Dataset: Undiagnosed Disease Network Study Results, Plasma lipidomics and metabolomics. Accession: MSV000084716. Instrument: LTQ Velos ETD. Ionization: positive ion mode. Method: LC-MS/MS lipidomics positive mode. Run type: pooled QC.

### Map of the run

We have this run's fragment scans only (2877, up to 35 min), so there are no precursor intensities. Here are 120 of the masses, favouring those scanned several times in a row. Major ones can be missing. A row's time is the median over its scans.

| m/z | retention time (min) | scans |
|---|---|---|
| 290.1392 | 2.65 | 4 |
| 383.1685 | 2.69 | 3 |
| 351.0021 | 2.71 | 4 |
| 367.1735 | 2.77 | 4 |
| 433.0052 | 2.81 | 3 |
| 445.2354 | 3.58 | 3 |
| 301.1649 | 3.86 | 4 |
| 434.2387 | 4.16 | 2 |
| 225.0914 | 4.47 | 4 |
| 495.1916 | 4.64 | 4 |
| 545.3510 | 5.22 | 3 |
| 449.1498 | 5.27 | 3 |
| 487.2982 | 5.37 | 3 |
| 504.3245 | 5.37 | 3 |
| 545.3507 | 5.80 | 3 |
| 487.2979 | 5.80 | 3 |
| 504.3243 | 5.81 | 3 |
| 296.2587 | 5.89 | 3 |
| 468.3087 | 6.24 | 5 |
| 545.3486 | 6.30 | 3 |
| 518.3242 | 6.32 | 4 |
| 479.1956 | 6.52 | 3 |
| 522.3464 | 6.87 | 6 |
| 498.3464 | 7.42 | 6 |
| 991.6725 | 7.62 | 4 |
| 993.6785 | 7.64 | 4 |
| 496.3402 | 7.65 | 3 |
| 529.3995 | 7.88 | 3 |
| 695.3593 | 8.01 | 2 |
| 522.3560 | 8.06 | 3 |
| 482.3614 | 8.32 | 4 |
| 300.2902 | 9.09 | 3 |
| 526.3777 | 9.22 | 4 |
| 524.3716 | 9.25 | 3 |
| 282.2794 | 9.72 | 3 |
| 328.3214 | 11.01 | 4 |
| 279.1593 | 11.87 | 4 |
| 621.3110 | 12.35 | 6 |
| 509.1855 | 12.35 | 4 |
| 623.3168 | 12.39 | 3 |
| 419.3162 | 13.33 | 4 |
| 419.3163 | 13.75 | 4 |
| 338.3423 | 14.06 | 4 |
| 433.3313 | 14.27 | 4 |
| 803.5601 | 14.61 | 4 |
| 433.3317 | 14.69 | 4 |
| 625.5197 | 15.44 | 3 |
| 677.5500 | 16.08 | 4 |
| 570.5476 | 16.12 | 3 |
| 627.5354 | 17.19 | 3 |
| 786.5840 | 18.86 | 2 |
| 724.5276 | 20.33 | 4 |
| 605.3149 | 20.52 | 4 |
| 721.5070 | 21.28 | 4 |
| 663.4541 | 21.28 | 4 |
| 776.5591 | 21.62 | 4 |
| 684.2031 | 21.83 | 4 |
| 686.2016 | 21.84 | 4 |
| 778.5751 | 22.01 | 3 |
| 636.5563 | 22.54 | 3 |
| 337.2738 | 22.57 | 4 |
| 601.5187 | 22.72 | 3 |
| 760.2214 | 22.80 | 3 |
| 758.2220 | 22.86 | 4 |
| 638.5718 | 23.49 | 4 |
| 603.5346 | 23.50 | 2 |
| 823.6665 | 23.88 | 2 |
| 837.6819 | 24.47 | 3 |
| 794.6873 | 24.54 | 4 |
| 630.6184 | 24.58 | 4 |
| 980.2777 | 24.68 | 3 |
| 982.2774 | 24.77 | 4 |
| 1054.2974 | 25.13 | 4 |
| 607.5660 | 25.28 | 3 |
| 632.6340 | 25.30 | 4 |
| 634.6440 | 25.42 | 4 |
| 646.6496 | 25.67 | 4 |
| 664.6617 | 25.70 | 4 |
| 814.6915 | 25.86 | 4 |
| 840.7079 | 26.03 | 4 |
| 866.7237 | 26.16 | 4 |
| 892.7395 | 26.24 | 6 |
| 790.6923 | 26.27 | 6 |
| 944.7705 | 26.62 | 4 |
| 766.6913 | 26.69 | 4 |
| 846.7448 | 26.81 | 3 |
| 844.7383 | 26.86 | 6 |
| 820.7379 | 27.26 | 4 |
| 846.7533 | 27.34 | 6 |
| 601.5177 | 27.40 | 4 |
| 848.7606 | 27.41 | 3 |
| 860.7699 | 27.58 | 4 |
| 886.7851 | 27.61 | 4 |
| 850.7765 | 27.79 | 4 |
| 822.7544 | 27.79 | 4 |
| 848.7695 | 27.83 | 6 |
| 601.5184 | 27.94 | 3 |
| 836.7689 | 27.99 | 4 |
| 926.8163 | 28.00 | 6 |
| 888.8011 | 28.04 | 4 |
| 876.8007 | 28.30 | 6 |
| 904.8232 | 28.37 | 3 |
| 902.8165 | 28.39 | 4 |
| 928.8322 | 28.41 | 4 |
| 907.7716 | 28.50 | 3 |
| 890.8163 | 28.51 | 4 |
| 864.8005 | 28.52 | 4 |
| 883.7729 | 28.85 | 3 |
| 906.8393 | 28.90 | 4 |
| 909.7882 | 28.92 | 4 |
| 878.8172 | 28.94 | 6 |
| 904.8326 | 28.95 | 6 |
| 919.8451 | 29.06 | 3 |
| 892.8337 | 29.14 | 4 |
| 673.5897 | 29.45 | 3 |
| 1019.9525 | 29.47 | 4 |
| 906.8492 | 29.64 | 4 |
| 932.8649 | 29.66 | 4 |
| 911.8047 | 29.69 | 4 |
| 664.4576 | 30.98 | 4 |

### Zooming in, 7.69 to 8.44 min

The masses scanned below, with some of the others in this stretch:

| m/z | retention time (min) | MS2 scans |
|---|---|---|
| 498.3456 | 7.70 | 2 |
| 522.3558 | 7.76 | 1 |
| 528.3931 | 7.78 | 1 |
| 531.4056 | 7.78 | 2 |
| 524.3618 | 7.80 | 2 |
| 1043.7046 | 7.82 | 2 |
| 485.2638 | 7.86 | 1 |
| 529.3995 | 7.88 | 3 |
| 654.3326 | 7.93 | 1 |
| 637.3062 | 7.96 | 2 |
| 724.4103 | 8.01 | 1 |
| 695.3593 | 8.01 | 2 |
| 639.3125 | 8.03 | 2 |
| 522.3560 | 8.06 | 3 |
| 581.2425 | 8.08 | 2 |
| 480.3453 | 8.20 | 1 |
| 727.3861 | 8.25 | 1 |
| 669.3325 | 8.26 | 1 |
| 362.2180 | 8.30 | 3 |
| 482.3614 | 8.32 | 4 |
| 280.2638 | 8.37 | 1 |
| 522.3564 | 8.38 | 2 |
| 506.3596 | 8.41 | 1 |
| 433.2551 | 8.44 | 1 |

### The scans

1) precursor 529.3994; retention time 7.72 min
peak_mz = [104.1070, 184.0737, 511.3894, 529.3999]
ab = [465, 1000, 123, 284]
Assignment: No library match. Formula candidates: C32H53N2O4+ 0.76; C25H58N2O7P+ 0.22. If right, neutral C32H52N2O4, [M+H]+. Under C32H53N2O4+: fragment formulas: 511.3894 C32H51N2O3+, 104.1070 C5H14NO+. Precursor loses H2O to 511.3894.

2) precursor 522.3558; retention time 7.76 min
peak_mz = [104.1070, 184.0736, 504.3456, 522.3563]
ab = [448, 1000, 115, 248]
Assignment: LPC 18:1, C26H52NO7P, [M+H]+; lysophosphatidylcholine by its class-specific fragments.
Fragment ions:
104.1070 C5H14NO+
184.0736 C5H15NO4P+
504.3456 C26H51NO6P+ (H2O lost)
522.3563 precursor

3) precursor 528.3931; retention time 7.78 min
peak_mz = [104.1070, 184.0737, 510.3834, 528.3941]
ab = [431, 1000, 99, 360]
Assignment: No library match. Formula candidates: C28H55N3O4P+ 0.10. By mass alone: 104.1070 C5H14NO+.

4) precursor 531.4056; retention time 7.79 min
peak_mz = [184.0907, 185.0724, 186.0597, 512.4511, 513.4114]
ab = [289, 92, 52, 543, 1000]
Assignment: Best ion formula, uncertain: C33H55O5+. A better scan would help confirm this. Much of the strong signal is not assigned to this ion.

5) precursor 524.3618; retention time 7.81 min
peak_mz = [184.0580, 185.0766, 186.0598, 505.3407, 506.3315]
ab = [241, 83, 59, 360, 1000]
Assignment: The ion is C26H53NO7P+. The selected precursor is its M+2 isotope peak.

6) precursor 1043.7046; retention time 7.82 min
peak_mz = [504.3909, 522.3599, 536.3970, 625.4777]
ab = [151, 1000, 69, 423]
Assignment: Comes out with scan 2, and together they fit one molecule, C26H52NO7P, as [M+H]+ there and [2M+H]+ here. So this ion is probably C52H105N2O14P2+.

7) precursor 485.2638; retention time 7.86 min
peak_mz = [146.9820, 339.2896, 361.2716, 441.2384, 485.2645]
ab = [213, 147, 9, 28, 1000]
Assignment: Ion C23H43NaO7P+, likely [M+Na]+ of C23H43O7P; structure open. (p = 0.95). Class: Glycerophospholipids.
Ranked candidates for C23H43O7P [M+Na]+:
CCCCCCCCC=CCCCCCCCC(=O)OCC(O)COP1(=O)OCCO1 (in silico) (0.17)
C=COP(=O)(O)OCC(O)COC(=O)CCCCCCCC=CCCCCCCCC (in silico) (0.03)
other (0.80)
Fragment ions:
146.9820 C2H5NaO4P+
339.2896 C21H39O3+
361.2716 C21H38NaO3+
441.2384 C21H39NaO6P+ (C2H4O lost)
485.2645 precursor

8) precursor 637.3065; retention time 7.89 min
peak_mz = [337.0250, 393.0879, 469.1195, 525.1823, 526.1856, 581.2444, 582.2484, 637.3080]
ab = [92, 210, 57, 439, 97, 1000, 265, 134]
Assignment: Best ion formula, uncertain: C33H51O8P2+. (p = 0.58).
Ranked candidates for C33H50O8P2 [M+H]+:
CC(C)(C)c1ccc(OP2(=O)OCC3(CO2)COP(=O)(Oc2ccc(C(C)(C)C)cc2C(C)(C)C)OC3)c(C(C)(C)C)c1 (0.47)
other (0.53)
Fragment ions:
393.0879 C15H23O8P2+
469.1195 C21H27O8P2+
525.1823 C25H35O8P2+
581.2444 C29H43O8P2+ (C4H8 lost)
637.3080 precursor

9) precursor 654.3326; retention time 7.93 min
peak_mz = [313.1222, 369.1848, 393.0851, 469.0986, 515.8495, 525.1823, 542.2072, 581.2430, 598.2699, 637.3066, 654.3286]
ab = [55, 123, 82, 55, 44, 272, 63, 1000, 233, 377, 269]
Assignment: Best ion formula, uncertain: C33H54NO8P2+. (p = 0.58).
Fragment ions:
313.1222 C22H17O2+
393.0851 C15H23O8P2+
525.1823 C25H35O8P2+
542.2072 C25H38NO8P2+
581.2430 C29H43O8P2+ (C4H11N lost)
598.2699 C29H46NO8P2+ (C4H8 lost)
637.3066 C33H51O8P2+ (NH3 lost)
654.3286 precursor

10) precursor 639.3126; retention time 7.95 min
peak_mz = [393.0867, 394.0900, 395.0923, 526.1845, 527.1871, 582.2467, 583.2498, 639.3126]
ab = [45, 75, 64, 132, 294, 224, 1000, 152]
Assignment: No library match. Formula candidates: C31H47N2O12+ 0.14. Precursor loses C4H8 to 583.2498.

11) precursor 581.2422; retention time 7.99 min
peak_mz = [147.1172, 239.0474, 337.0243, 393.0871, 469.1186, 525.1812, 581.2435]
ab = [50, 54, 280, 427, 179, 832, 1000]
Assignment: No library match. Formula candidates: C23H42NaO15+ 0.34; C29H43O8P2+ 0.15. Precursor loses C4H8 to 525.1812. By mass alone: 147.1172 C11H15+.

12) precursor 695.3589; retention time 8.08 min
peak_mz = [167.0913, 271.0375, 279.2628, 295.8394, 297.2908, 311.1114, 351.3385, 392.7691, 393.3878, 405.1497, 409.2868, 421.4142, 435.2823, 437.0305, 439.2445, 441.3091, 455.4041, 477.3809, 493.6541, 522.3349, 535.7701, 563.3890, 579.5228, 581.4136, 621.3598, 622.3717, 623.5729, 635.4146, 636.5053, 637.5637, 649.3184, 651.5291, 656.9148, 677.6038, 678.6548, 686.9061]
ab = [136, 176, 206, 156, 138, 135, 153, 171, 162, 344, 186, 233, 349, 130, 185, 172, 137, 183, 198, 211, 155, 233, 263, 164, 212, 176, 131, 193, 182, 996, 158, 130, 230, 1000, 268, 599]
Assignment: Best ion formula, uncertain: C35H57N2O8P2+. This ion alone may not settle the call.

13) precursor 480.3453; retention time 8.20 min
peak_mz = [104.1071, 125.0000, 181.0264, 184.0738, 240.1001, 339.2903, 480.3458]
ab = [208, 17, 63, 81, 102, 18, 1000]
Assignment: Ion C24H51NO6P+, likely [M+H]+ of C24H50NO6P; structure open. (p = 0.96). Class: Glycerophospholipids.
Fragment ions:
104.1071 C5H14NO+
125.0000 C2H6O4P+
181.0264 C5H10O5P+
184.0738 C5H15NO4P+
240.1001 C8H19NO5P+
339.2903 C21H39O3+
480.3458 precursor

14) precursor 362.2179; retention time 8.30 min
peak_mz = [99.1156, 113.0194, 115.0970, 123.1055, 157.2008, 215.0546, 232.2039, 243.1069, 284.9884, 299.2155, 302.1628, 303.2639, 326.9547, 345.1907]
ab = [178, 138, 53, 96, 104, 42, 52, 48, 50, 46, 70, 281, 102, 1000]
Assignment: Ion C17H32NO7+, likely [M+NH4]+ of C17H28O7; structure open. A better scan would help confirm this. (p = 0.74).
Fragment ions:
345.1907 C17H29O7+ (NH3 lost)

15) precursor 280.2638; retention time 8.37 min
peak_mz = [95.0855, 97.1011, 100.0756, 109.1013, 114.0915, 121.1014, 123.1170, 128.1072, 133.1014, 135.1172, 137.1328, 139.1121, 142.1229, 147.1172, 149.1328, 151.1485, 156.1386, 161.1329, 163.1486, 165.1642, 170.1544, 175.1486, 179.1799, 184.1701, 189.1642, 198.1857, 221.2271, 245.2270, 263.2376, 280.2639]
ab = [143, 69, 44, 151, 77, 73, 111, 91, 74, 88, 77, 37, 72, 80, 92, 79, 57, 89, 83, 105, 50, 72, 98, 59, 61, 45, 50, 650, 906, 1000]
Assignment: Tentatively the lipid FA 18:2 amide (C18H33NO, [M+H]+). (p = 0.64).
Fragment ions:
95.0855 C7H11+
97.1011 C7H13+
100.0756 C5H10NO+
109.1013 C8H13+
114.0915 C6H12NO+
121.1014 C9H13+
123.1170 C9H15+
128.1072 C7H14NO+
133.1014 C10H13+
135.1172 C10H15+
137.1328 C10H17+
139.1121 C9H15O+
142.1229 C8H16NO+
147.1172 C11H15+
149.1328 C11H17+
151.1485 C11H19+
156.1386 C9H18NO+
163.1486 C12H19+
165.1642 C12H21+
170.1544 C10H20NO+
179.1799 C13H23+
184.1701 C11H22NO+ (C7H12 lost)
198.1857 C12H24NO+ (C6H10 lost)
221.2271 C16H29+ (C2H5NO lost)
245.2270 C18H29+ (H2O + NH3 lost)
263.2376 C18H31O+ (NH3 lost)
280.2639 precursor

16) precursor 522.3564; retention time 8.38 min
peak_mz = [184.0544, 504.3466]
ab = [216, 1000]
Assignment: The ion is C26H53NO7P+. A better scan would help confirm this. (p = 0.98).
Fragment ions:
504.3466 C26H51NO6P+ (H2O lost)

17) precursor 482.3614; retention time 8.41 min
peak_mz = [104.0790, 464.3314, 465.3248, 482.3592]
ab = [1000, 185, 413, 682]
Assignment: Best ion formula, uncertain: C24H53NO6P+. A better scan would help confirm this.

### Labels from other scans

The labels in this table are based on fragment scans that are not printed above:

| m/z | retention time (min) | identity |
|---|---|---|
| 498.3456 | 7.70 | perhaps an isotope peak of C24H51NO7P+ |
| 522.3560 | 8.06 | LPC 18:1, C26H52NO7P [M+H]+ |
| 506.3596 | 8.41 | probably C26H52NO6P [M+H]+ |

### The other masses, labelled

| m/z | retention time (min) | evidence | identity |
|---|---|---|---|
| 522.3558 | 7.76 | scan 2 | LPC 18:1, C26H52NO7P [M+H]+ |
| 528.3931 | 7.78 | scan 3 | unassigned |
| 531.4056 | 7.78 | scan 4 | tentatively C33H55O5+ (the spectrum may be mixed) |
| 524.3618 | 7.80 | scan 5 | perhaps an isotope peak of C26H53NO7P+ |
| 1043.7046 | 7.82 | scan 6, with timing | probably [2M+H]+ of the molecule that gives 522.3558 (LPC 18:1) |
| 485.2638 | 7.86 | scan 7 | probably C23H43O7P [M+Na]+ |
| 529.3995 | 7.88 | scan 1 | unassigned |
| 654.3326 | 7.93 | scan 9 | tentatively C33H54NO8P2+ |
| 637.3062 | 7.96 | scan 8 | tentatively C33H51O8P2+ |
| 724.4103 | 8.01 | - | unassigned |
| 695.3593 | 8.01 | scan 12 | tentatively C35H57N2O8P2+ |
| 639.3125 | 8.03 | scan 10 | unassigned |
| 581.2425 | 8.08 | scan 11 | unassigned |
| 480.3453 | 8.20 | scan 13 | probably C24H50NO6P [M+H]+ |
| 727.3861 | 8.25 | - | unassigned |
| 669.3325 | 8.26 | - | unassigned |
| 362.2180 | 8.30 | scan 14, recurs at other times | probably C17H28O7 [M+NH4]+ (perhaps background, or a peak's tail) |
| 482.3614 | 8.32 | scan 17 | tentatively C24H53NO6P+ |
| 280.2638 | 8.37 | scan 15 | tentatively FA 18:2 amide, C18H33NO [M+H]+ |
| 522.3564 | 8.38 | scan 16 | probably C26H53NO7P+ |
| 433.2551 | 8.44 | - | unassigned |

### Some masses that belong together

- At 7.76 min, 2 masses probably come from one molecule, LPC 18:1 (C26H52NO7P): 522.3558 [M+H]+ and 1043.7046 [2M+H]+.